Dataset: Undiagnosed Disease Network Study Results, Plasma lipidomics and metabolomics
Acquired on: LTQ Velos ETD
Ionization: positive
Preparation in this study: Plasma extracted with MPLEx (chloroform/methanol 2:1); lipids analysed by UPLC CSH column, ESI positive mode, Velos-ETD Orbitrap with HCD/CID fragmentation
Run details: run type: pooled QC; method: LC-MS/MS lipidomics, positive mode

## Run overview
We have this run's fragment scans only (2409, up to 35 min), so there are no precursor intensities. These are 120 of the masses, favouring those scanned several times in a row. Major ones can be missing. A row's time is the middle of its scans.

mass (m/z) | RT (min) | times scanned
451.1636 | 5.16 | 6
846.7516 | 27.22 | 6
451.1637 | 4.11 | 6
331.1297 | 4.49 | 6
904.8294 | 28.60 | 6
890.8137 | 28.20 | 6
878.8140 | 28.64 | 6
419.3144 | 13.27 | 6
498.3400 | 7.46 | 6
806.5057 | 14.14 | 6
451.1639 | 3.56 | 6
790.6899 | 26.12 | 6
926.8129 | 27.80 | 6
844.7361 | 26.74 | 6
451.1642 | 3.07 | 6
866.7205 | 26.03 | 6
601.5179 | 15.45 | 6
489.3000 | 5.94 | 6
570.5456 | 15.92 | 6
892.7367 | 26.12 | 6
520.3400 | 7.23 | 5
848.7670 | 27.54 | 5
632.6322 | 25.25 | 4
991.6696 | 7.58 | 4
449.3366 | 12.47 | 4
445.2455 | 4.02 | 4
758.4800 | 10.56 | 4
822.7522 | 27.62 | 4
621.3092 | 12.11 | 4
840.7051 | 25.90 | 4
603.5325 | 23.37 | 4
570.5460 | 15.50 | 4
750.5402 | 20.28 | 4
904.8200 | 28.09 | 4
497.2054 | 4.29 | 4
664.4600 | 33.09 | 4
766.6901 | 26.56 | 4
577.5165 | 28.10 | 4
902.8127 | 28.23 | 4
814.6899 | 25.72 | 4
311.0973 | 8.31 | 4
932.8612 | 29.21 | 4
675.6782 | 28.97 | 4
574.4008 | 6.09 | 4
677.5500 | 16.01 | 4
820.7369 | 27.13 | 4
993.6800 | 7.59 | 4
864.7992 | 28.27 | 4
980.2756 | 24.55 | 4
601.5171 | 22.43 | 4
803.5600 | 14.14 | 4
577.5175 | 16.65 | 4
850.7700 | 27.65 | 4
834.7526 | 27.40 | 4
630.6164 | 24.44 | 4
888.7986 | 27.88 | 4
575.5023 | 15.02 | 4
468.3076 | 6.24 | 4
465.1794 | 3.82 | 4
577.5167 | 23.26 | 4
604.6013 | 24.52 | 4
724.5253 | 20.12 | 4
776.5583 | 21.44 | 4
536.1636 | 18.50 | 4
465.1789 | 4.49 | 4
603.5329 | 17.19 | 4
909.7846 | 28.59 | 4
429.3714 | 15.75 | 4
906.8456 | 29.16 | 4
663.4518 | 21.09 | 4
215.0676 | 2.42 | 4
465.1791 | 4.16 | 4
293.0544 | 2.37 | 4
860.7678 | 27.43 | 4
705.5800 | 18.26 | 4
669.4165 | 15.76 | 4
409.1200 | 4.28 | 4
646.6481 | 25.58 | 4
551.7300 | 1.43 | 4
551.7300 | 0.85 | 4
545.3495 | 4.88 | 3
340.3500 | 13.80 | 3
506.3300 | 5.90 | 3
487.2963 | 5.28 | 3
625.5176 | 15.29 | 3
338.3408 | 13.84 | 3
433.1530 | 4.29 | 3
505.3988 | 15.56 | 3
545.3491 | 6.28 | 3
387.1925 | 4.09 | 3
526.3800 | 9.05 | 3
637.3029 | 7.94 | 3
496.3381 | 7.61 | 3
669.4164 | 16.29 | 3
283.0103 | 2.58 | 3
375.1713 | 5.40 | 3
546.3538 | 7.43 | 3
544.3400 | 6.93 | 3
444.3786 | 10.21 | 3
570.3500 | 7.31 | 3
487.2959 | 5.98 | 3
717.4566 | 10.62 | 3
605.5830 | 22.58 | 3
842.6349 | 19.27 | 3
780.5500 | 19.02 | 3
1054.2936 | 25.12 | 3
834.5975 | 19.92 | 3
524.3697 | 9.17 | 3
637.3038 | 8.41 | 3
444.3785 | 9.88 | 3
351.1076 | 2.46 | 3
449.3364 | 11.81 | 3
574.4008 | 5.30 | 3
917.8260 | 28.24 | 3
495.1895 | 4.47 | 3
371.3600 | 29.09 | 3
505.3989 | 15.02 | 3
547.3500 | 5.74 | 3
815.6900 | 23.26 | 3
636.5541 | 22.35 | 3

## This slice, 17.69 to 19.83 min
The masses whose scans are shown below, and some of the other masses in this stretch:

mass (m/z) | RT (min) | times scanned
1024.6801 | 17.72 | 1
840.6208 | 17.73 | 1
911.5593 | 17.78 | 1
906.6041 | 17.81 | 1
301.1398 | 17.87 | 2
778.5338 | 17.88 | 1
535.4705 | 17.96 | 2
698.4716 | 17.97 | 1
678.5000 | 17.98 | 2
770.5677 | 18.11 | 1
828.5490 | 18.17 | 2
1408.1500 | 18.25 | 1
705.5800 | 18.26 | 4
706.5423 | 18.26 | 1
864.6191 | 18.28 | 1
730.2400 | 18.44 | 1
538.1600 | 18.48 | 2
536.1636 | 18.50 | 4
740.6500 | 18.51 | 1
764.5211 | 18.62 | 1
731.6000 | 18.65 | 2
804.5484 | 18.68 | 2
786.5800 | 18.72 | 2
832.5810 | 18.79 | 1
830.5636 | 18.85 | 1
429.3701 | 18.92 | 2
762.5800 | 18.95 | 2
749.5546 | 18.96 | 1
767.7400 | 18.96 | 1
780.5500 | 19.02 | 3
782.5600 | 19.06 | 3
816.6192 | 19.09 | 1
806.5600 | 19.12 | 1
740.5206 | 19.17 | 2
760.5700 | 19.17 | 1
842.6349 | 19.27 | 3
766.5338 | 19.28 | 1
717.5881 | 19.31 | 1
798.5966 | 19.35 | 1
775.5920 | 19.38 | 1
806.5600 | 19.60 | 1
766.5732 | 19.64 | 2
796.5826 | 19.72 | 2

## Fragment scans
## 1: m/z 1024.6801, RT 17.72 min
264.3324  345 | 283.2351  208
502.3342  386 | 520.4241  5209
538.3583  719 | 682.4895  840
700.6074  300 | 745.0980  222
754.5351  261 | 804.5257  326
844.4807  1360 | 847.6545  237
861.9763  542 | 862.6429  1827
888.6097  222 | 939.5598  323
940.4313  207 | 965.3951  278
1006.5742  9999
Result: Tentative composition C52H98NO18+. This scan alone may not settle the call. Some main peaks are unassigned, so the spectrum may be mixed.

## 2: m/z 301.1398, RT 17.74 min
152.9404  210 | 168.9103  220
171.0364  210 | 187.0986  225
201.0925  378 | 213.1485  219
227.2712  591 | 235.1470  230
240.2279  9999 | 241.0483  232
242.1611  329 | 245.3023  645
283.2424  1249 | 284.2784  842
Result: Tentative composition C16H22NaO4+. This scan alone may not settle the call.

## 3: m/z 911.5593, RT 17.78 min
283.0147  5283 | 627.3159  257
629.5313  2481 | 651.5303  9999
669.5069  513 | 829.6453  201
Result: Probably PI 38:3, C47H85O13P, as [M+Na]+.
Peak formulas, by exact mass:
629.5313 C44H69O2+

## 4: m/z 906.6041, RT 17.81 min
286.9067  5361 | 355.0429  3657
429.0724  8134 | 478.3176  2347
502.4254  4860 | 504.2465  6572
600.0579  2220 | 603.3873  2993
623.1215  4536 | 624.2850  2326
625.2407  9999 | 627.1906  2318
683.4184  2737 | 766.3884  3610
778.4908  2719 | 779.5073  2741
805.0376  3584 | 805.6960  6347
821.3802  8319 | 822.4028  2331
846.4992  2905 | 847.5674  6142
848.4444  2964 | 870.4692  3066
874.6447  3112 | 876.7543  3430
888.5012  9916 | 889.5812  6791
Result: Elutes with scan 3, and the two masses fit one molecule, C47H85O13P, as [M+Na]+ there and [M+NH4]+ here. The ion is then C47H89NO13P+.

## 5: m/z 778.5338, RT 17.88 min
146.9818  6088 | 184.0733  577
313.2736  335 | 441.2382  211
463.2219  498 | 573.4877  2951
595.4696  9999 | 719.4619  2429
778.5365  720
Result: Tentative composition C42H78NNaO8P+. Class: Glycerophospholipids.
Peak formulas, by exact mass:
778.5365 C42H78NNaO8P+ precursor
719.4619 C39H69NaO8P+ (loss of C3H9N)
573.4877 C37H65O4+
463.2219 C23H37NaO6P+
146.9818 C2H5NaO4P+

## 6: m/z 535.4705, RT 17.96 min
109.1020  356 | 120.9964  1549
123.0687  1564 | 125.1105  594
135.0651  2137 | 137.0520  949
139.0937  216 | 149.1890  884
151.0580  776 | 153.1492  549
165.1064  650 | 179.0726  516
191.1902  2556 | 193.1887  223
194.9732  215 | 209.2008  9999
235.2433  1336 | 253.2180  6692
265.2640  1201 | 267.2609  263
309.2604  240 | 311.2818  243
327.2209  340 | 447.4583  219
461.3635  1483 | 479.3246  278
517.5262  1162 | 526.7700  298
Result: Tentative composition C34H63O4+. This scan alone may not settle the call.

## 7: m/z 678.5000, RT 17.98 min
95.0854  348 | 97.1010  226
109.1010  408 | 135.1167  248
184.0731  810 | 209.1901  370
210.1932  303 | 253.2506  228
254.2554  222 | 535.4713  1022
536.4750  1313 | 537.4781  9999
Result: Tentative composition C44H69ClNO2+. This scan alone may not settle the call.

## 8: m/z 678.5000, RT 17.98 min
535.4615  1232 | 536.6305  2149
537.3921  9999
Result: Tentative composition C44H69ClNO2+. This scan alone may not settle the call. Some main peaks are unassigned, so the spectrum may be mixed.

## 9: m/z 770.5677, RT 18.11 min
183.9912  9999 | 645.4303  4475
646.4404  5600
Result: Tentative composition C43H81NO8P+.

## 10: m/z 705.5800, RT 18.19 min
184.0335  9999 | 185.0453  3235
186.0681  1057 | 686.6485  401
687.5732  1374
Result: Tentative composition C40H82O7P+. This scan alone may not settle the call. Some main peaks are unassigned, so the spectrum may be mixed.

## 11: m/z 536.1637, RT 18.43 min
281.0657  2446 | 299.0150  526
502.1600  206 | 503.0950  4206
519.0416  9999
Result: Reads as siloxane background ion. This scan alone may not settle the call.

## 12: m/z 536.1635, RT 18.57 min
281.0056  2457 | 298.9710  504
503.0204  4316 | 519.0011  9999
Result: Reads as siloxane background ion. This scan alone may not settle the call.

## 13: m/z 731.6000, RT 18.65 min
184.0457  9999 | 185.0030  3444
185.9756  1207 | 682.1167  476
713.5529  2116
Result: The ion is C41H84N2O6P+. This scan alone may not settle the call. Some main peaks are unassigned, so the spectrum may be mixed.

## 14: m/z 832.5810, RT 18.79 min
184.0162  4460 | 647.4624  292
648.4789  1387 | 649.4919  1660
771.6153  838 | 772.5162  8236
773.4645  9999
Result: Tentative composition C48H83NO8P+. This scan alone may not settle the call. Some main peaks are unassigned, so the spectrum may be mixed.

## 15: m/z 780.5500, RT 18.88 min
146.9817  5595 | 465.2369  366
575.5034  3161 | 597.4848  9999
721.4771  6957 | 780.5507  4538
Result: Likely formula C42H80NO8P ([M+Na]+, ion C42H80NNaO8P+). Class: Glycerophospholipids.
Peak formulas, by exact mass:
780.5507 C42H80NNaO8P+ precursor
721.4771 C39H71NaO8P+ (loss of C3H9N)
575.5034 C37H67O4+
146.9817 C2H5NaO4P+

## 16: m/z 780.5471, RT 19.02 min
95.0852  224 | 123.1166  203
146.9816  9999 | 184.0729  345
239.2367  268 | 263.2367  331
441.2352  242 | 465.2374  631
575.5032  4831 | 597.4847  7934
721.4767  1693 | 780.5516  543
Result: Likely formula C42H80NO8P ([M+Na]+, ion C42H80NNaO8P+). Class: Glycerophospholipids.
Peak formulas, by exact mass:
780.5516 C42H80NNaO8P+ precursor
721.4767 C39H71NaO8P+ (loss of C3H9N)
575.5032 C37H67O4+
465.2374 C23H39NaO6P+
146.9816 C2H5NaO4P+

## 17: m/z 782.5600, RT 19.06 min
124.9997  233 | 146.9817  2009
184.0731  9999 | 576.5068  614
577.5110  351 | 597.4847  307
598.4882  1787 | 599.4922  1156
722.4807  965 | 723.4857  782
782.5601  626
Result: Tentative composition C42H82NNaO8P+. Class: Glycerophospholipids.
Peak formulas, by exact mass:
782.5601 C42H82NNaO8P+ precursor
146.9817 C2H5NaO4P+

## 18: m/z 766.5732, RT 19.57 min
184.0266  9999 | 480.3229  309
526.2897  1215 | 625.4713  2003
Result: Tentative composition C44H81NO7P+.

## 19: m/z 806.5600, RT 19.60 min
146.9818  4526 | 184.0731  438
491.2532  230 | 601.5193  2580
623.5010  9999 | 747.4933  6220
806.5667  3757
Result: Probably PC 36:3, C44H82NO8P, as [M+Na]+.
Peak formulas, by exact mass:
806.5667 C44H82NNaO8P+ precursor
747.4933 C41H73NaO8P+ (loss of C3H9N)
601.5193 C39H69O4+
146.9818 C2H5NaO4P+

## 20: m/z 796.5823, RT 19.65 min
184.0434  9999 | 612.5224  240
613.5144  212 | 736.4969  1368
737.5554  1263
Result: Tentative composition C45H83NO8P+. Class: Glycerophospholipids.

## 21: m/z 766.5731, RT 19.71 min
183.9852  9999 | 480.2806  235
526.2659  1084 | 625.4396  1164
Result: The ion is C44H81NO7P+. This scan alone may not settle the call. Some main peaks are unassigned, so the spectrum may be mixed.

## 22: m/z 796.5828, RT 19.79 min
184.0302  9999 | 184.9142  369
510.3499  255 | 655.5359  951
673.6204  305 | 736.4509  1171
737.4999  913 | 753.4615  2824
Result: Tentative composition C45H83NO8P+.

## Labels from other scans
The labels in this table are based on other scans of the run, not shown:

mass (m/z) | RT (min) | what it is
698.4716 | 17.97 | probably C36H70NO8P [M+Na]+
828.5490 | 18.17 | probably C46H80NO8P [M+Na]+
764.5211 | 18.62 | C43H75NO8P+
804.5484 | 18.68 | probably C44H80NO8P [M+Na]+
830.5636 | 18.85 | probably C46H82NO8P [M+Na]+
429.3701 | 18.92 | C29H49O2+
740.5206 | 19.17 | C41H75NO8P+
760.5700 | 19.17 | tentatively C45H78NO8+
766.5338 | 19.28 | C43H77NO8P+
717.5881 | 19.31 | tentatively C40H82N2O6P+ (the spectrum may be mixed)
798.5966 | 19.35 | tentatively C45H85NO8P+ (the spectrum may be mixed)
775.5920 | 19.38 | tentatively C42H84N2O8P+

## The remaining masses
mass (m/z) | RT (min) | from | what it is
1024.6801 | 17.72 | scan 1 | tentatively C52H98NO18+ (the spectrum may be mixed)
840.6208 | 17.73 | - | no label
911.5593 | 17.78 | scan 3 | likely PI 38:3, C47H85O13P [M+Na]+
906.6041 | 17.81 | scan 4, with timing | probably [M+NH4]+ of the molecule that gives 911.5593 (likely PI 38:3)
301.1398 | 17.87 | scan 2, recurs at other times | tentatively C16H22NaO4+ (perhaps background, or a peak's tail)
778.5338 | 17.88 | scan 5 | tentatively C42H78NNaO8P+
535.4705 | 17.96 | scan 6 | tentatively C34H63O4+
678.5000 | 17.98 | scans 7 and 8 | tentatively C44H69ClNO2+
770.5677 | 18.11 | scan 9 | tentatively C43H81NO8P+
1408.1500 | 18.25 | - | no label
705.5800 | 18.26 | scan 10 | tentatively C40H82O7P+ (the spectrum may be mixed)
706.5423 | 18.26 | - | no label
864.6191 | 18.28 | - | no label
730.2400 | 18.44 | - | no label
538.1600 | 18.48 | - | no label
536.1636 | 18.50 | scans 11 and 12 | probably a siloxane background ion
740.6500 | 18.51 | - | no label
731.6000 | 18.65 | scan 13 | probably C41H84N2O6P+ (the spectrum may be mixed)
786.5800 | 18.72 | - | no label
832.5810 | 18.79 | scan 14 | tentatively C48H83NO8P+ (the spectrum may be mixed)
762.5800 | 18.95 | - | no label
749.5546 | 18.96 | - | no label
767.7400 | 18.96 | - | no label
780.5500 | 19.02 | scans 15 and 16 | probably C42H80NO8P [M+Na]+
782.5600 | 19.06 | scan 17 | tentatively C42H82NNaO8P+
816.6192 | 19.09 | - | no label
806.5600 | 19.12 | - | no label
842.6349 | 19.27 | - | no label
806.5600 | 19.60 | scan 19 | likely PC 36:3, C44H82NO8P [M+Na]+
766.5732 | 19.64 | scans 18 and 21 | tentatively C44H81NO7P+
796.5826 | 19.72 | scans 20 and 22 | tentatively C45H83NO8P+

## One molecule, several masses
- At 17.78 min, 2 masses probably come from one molecule, likely PI 38:3 (C47H85O13P): 911.5593 [M+Na]+ and 906.6041 [M+NH4]+.